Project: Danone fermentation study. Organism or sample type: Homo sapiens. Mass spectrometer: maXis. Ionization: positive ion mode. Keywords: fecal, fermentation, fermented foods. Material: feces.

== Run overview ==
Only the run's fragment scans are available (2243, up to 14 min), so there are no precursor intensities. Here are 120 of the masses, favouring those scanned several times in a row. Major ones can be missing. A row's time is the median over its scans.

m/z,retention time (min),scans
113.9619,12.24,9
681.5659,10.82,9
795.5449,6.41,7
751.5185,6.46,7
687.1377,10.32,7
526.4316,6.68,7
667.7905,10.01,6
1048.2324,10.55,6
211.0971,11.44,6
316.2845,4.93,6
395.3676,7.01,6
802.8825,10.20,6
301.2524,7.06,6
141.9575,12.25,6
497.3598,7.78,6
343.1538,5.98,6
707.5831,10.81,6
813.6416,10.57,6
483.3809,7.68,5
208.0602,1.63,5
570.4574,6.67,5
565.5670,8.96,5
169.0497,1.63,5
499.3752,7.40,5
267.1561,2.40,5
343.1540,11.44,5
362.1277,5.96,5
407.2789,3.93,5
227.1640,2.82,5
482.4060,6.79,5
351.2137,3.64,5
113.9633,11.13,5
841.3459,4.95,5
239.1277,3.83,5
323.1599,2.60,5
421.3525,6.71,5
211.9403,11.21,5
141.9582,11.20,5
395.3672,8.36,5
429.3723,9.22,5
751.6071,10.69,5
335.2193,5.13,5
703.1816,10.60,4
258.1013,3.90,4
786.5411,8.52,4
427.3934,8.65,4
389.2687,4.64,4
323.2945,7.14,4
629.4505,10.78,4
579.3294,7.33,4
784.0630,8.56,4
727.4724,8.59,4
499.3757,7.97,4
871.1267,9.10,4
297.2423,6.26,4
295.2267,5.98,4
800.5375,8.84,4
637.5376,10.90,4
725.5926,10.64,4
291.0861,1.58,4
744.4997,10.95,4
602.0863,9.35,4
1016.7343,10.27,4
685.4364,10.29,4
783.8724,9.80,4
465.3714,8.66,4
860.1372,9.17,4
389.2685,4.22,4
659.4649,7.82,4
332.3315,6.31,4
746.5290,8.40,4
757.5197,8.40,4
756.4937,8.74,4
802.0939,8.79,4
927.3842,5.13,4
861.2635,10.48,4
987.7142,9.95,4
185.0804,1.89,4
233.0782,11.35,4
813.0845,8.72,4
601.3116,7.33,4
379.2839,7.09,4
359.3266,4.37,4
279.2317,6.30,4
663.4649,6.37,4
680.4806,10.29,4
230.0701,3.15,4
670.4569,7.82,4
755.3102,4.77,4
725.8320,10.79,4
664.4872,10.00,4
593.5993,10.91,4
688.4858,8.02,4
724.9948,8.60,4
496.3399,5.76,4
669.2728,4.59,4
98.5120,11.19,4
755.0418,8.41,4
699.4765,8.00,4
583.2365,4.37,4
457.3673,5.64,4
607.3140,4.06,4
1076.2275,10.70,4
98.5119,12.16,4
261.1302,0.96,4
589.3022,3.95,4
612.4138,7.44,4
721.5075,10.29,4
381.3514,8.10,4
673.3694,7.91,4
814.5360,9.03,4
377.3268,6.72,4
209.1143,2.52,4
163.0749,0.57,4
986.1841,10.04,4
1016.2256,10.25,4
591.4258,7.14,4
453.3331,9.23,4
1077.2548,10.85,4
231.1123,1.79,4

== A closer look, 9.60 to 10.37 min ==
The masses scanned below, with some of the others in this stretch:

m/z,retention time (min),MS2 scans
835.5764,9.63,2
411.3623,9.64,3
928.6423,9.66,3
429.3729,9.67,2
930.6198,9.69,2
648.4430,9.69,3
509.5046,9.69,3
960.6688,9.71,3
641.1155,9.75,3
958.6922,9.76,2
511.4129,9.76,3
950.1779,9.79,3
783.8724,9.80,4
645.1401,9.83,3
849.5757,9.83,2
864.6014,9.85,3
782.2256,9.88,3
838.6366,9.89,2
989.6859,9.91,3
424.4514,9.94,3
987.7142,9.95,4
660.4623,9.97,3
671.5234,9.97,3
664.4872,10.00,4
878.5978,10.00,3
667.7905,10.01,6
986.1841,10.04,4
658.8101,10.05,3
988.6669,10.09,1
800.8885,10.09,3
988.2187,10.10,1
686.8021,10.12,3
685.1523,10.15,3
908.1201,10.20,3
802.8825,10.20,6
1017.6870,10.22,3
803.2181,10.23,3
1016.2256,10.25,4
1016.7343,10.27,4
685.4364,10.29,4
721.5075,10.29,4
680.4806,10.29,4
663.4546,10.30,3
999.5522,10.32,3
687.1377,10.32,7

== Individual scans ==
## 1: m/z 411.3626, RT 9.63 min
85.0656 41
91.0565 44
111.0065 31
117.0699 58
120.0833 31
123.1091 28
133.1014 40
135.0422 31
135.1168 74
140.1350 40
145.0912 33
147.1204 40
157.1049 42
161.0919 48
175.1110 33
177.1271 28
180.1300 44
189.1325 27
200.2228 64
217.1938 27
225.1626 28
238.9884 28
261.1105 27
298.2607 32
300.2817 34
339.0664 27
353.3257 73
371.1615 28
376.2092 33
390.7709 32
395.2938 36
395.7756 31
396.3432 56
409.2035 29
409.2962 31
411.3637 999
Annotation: The ion is C29H47O+. This scan alone may not settle the call.

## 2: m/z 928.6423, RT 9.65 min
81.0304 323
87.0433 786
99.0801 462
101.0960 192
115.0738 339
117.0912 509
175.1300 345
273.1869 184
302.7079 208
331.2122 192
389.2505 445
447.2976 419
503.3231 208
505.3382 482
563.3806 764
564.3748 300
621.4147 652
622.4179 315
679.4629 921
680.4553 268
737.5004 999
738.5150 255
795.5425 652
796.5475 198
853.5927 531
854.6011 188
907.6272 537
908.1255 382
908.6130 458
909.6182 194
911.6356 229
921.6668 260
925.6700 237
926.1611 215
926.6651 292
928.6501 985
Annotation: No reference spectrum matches. Formula: undetermined. Low-mass fragments fit 117.0912 C6H13O2+, 101.0960 C6H13O+, 99.0801 C6H11O+.

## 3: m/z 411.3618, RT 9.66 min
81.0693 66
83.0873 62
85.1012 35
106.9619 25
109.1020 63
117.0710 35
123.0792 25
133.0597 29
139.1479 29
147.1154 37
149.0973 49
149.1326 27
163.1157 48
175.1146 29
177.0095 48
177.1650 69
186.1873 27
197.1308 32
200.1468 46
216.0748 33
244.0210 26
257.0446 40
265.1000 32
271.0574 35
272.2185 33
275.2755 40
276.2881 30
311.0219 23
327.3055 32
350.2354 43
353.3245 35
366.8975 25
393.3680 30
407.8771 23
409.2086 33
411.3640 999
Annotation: The ion is C29H47O+. This scan alone may not settle the call.

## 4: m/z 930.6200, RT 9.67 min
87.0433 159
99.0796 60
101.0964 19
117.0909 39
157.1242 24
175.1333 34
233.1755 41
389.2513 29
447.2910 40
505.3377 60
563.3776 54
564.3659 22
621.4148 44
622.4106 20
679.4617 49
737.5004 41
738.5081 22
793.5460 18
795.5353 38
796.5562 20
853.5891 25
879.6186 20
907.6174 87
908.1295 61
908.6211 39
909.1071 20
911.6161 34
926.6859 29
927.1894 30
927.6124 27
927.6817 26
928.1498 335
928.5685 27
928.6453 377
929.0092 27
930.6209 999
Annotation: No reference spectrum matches. Formula: undetermined. Low-mass fragments fit 117.0909 C6H13O2+, 101.0964 C6H13O+.

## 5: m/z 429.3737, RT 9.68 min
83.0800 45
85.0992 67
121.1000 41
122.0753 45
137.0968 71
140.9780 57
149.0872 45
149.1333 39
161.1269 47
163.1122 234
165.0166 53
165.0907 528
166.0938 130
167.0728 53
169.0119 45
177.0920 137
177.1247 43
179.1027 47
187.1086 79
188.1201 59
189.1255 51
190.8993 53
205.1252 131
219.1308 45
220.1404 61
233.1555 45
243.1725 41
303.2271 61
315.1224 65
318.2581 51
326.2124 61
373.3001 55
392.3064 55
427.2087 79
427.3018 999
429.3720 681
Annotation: The ion is C29H49O2+. This scan alone may not settle the call.

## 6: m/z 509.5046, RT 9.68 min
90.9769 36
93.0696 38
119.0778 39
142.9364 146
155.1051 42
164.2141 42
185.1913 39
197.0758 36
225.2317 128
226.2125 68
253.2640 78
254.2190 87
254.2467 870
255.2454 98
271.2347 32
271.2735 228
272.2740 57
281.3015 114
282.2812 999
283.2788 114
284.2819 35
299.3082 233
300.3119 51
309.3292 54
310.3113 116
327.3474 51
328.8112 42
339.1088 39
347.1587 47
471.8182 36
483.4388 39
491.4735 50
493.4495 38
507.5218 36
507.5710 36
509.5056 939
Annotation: Tentative composition C32H65N2O2+. This scan alone may not settle the call.

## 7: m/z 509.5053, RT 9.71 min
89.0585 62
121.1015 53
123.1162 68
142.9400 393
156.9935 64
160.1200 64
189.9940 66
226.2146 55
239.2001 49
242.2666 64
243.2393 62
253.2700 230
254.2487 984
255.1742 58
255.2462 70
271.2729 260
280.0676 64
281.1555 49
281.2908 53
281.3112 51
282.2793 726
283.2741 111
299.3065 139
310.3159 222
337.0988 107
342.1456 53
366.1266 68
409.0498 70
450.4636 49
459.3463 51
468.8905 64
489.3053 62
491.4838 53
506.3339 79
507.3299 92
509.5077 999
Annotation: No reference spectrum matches. Formula: undetermined. Low-mass fragments fit 123.1162 C9H15+, 121.1015 C9H13+.

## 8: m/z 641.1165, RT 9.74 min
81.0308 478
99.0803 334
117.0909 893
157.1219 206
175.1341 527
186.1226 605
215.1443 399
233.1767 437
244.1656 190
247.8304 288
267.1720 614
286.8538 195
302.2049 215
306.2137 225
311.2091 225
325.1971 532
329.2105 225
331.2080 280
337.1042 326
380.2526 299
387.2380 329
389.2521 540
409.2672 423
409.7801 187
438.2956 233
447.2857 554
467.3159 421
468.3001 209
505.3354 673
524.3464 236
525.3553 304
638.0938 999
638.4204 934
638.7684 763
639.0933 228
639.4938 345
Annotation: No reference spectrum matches. Formula: undetermined. Low-mass fragments fit 157.1219 C9H17O2+, 117.0909 C6H13O2+, 99.0803 C6H11O+.

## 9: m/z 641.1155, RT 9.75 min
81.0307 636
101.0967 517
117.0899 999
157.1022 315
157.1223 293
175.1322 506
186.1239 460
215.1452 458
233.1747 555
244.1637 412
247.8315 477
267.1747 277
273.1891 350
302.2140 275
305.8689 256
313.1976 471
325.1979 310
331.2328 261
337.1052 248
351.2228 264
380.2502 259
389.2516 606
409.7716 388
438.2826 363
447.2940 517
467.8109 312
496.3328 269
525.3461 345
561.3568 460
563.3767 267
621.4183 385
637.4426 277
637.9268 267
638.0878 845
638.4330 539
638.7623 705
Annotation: Tentative composition C30H25O16+. This scan alone may not settle the call. Much of the strong signal is not assigned to this ion.

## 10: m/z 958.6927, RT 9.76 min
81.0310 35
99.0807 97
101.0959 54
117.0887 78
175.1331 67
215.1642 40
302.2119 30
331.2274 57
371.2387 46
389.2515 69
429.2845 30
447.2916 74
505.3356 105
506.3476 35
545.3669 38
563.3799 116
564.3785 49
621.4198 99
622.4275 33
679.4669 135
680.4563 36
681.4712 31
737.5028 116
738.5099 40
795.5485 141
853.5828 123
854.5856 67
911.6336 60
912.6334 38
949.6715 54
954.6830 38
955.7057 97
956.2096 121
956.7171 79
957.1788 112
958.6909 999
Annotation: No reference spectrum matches. Formula: undetermined. Low-mass fragments fit 101.0959 C6H13O+, 99.0807 C6H11O+.

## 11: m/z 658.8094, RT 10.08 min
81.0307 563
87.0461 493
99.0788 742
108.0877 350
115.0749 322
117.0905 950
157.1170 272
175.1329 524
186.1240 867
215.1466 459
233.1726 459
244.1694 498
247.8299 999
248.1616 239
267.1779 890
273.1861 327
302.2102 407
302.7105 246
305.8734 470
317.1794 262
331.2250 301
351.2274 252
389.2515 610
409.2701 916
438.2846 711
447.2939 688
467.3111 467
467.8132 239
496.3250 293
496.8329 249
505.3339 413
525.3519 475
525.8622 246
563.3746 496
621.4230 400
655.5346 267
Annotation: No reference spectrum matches. Formula: undetermined. Low-mass fragments fit 117.0905 C6H13O2+, 115.0749 C6H11O2+.

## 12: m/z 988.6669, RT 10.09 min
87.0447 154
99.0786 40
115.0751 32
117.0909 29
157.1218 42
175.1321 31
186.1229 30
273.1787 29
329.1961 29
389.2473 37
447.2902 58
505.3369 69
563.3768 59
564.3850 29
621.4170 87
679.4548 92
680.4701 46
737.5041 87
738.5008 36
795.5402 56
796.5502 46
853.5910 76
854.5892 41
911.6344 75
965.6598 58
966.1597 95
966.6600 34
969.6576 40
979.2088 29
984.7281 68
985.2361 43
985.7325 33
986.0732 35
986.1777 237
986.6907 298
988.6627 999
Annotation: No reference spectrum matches. Formula: undetermined. Low-mass fragments fit 157.1218 C9H17O2+, 117.0909 C6H13O2+, 115.0751 C6H11O2+.

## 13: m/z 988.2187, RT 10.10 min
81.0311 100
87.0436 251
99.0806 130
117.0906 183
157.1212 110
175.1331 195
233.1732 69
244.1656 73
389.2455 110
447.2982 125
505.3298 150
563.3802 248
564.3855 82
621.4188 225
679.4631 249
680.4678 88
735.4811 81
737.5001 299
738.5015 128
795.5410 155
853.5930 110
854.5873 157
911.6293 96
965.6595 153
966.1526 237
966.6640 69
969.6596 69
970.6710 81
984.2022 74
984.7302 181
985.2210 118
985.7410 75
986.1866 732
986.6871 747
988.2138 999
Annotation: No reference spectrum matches. Formula: undetermined. Low-mass fragments fit 117.0906 C6H13O2+, 99.0806 C6H11O+, 87.0436 C4H7O2+.

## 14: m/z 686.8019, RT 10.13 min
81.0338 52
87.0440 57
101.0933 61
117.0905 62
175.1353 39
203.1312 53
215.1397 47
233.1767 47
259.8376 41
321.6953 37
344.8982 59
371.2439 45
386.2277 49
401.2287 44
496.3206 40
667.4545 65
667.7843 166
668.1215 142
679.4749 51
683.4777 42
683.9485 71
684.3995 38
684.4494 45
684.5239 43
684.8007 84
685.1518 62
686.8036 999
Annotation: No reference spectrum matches. Formula: undetermined. Low-mass fragments fit 117.0905 C6H13O2+, 87.0440 C4H7O2+, 81.0338 C5H5O+.

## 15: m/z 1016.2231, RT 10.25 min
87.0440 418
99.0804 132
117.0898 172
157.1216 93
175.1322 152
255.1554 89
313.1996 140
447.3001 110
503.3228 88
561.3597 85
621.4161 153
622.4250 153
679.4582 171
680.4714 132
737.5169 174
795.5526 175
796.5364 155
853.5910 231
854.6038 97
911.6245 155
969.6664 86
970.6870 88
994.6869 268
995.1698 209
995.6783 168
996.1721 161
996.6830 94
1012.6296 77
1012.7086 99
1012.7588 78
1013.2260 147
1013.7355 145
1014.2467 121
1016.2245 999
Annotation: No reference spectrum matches. Formula: undetermined. Low-mass fragments fit 99.0804 C6H11O+, 87.0440 C4H7O2+.

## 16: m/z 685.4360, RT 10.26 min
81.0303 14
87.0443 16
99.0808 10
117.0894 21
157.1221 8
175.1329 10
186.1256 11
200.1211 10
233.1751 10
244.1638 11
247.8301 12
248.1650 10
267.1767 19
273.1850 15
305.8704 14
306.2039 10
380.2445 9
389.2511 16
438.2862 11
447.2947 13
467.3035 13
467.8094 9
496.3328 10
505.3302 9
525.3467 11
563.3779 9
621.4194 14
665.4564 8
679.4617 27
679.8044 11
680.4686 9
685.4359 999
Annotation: Tentative composition C42H63NaO4P+. Another ion of the same compound would help confirm this.

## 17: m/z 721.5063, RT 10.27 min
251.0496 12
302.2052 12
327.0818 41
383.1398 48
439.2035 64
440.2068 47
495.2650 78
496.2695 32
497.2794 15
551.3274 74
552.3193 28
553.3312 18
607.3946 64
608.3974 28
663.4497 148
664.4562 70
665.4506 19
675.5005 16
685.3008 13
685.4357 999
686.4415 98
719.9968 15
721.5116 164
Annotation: Tentative composition C44H70N2O4P+. Another ion of the same compound would help confirm this. Much of the strong signal is not assigned to this ion.

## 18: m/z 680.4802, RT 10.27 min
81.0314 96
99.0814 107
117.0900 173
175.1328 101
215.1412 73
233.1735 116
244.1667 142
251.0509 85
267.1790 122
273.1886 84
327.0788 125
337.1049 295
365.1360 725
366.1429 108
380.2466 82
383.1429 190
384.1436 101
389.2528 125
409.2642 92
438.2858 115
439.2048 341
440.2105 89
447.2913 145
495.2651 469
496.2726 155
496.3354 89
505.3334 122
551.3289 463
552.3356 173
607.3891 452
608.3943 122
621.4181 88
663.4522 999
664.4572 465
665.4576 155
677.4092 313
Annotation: Likely Tris(2,4-di-tert-butylphenyl)phosphate, CC(C)(C)c1ccc(OP(=O)(Oc2ccc(C(C)(C)C)cc2C(C)(C)C)Oc2ccc(C(C)(C)C)cc2C(C)(C)C)c(C(C)(C)C)c1 (C42H63O4P, [M+NH4]+).

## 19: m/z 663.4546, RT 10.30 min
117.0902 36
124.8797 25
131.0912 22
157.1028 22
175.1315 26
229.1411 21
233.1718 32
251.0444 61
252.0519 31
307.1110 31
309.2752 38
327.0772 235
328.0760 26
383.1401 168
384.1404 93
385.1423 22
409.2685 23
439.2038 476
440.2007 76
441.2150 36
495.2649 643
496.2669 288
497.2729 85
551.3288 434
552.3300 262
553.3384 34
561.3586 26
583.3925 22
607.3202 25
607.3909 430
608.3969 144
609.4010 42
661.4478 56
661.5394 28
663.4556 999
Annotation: Comes out with scan 18, and the two masses fit one molecule, C42H63O4P, as [M+NH4]+ there and [M+H]+ here. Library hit: Tris(2,4-di-tert-butylphenyl)phosphate; C42H63O4P; [M+H]+; CC(C)(C)c1ccc(OP(=O)(Oc2ccc(C(C)(C)C)cc2C(C)(C)C)Oc2ccc(C(C)(C)C)cc2C(C)(C)C)c(C(C)(C)C)c1. (Organic phosphoric acids and derivatives).
Assigned peaks: 663.4556 = C42H64O4P+ precursor; 607.3909 = C38H56O4P+; 551.3288 = C34H48O4P+; 495.2649 = C30H40O4P+; 439.2038 = C26H32O4P+; 383.1401 = C22H24O4P+; 327.0772 = C18H16O4P+

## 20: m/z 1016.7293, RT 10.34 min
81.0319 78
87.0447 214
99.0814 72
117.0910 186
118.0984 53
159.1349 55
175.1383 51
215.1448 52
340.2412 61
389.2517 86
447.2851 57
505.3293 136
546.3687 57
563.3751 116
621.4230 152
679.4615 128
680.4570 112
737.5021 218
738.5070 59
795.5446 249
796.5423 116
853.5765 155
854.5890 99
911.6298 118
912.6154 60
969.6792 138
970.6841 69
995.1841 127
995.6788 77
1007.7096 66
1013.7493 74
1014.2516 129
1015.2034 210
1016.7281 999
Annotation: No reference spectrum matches. Formula: undetermined. Losses from the precursor: C2H6O to 970.6841. Low-mass fragments fit 117.0910 C6H13O2+.

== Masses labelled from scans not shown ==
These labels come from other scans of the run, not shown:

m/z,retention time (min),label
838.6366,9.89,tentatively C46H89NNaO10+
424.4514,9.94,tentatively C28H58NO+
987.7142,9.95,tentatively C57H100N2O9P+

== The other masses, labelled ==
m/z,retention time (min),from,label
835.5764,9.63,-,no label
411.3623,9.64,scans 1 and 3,probably C29H47O+
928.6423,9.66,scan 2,no label
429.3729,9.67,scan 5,probably C29H49O2+
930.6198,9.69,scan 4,no label
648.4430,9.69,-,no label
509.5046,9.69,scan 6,tentatively C32H65N2O2+
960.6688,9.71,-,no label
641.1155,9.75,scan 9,tentatively C30H25O16+ (the spectrum may be mixed)
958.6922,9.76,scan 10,no label
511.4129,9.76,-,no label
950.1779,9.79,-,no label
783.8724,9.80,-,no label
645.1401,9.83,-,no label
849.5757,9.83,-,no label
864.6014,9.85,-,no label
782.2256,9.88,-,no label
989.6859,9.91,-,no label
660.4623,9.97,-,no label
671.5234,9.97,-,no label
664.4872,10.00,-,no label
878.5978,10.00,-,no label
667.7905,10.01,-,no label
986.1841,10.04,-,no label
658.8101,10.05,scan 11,no label
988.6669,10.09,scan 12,no label
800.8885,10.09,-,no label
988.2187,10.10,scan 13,no label
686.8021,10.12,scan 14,no label
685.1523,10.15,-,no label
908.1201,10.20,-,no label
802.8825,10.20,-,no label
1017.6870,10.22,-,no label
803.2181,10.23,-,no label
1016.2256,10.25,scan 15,no label
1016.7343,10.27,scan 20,no label
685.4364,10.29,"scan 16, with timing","probably [M+Na]+ of the molecule that gives 663.4546 (putatively Tris(2,4-di-tert-butylphenyl)phosphate), usually a lab contaminant"
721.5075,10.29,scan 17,tentatively C44H70N2O4P+ (the spectrum may be mixed)
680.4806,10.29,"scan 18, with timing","probably [M+NH4]+ of the molecule that gives 663.4546 (putatively Tris(2,4-di-tert-butylphenyl)phosphate), usually a lab contaminant"
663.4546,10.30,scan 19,"putatively Tris(2,4-di-tert-butylphenyl)phosphate, C42H63O4P [M+H]+, usually a lab contaminant"
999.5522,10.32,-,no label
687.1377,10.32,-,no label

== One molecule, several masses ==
- At 10.30 min, 3 masses probably come from one molecule, putatively Tris(2,4-di-tert-butylphenyl)phosphate (C42H63O4P), usually a lab contaminant: 663.4546 [M+H]+, 685.4364 [M+Na]+ and 680.4806 [M+NH4]+.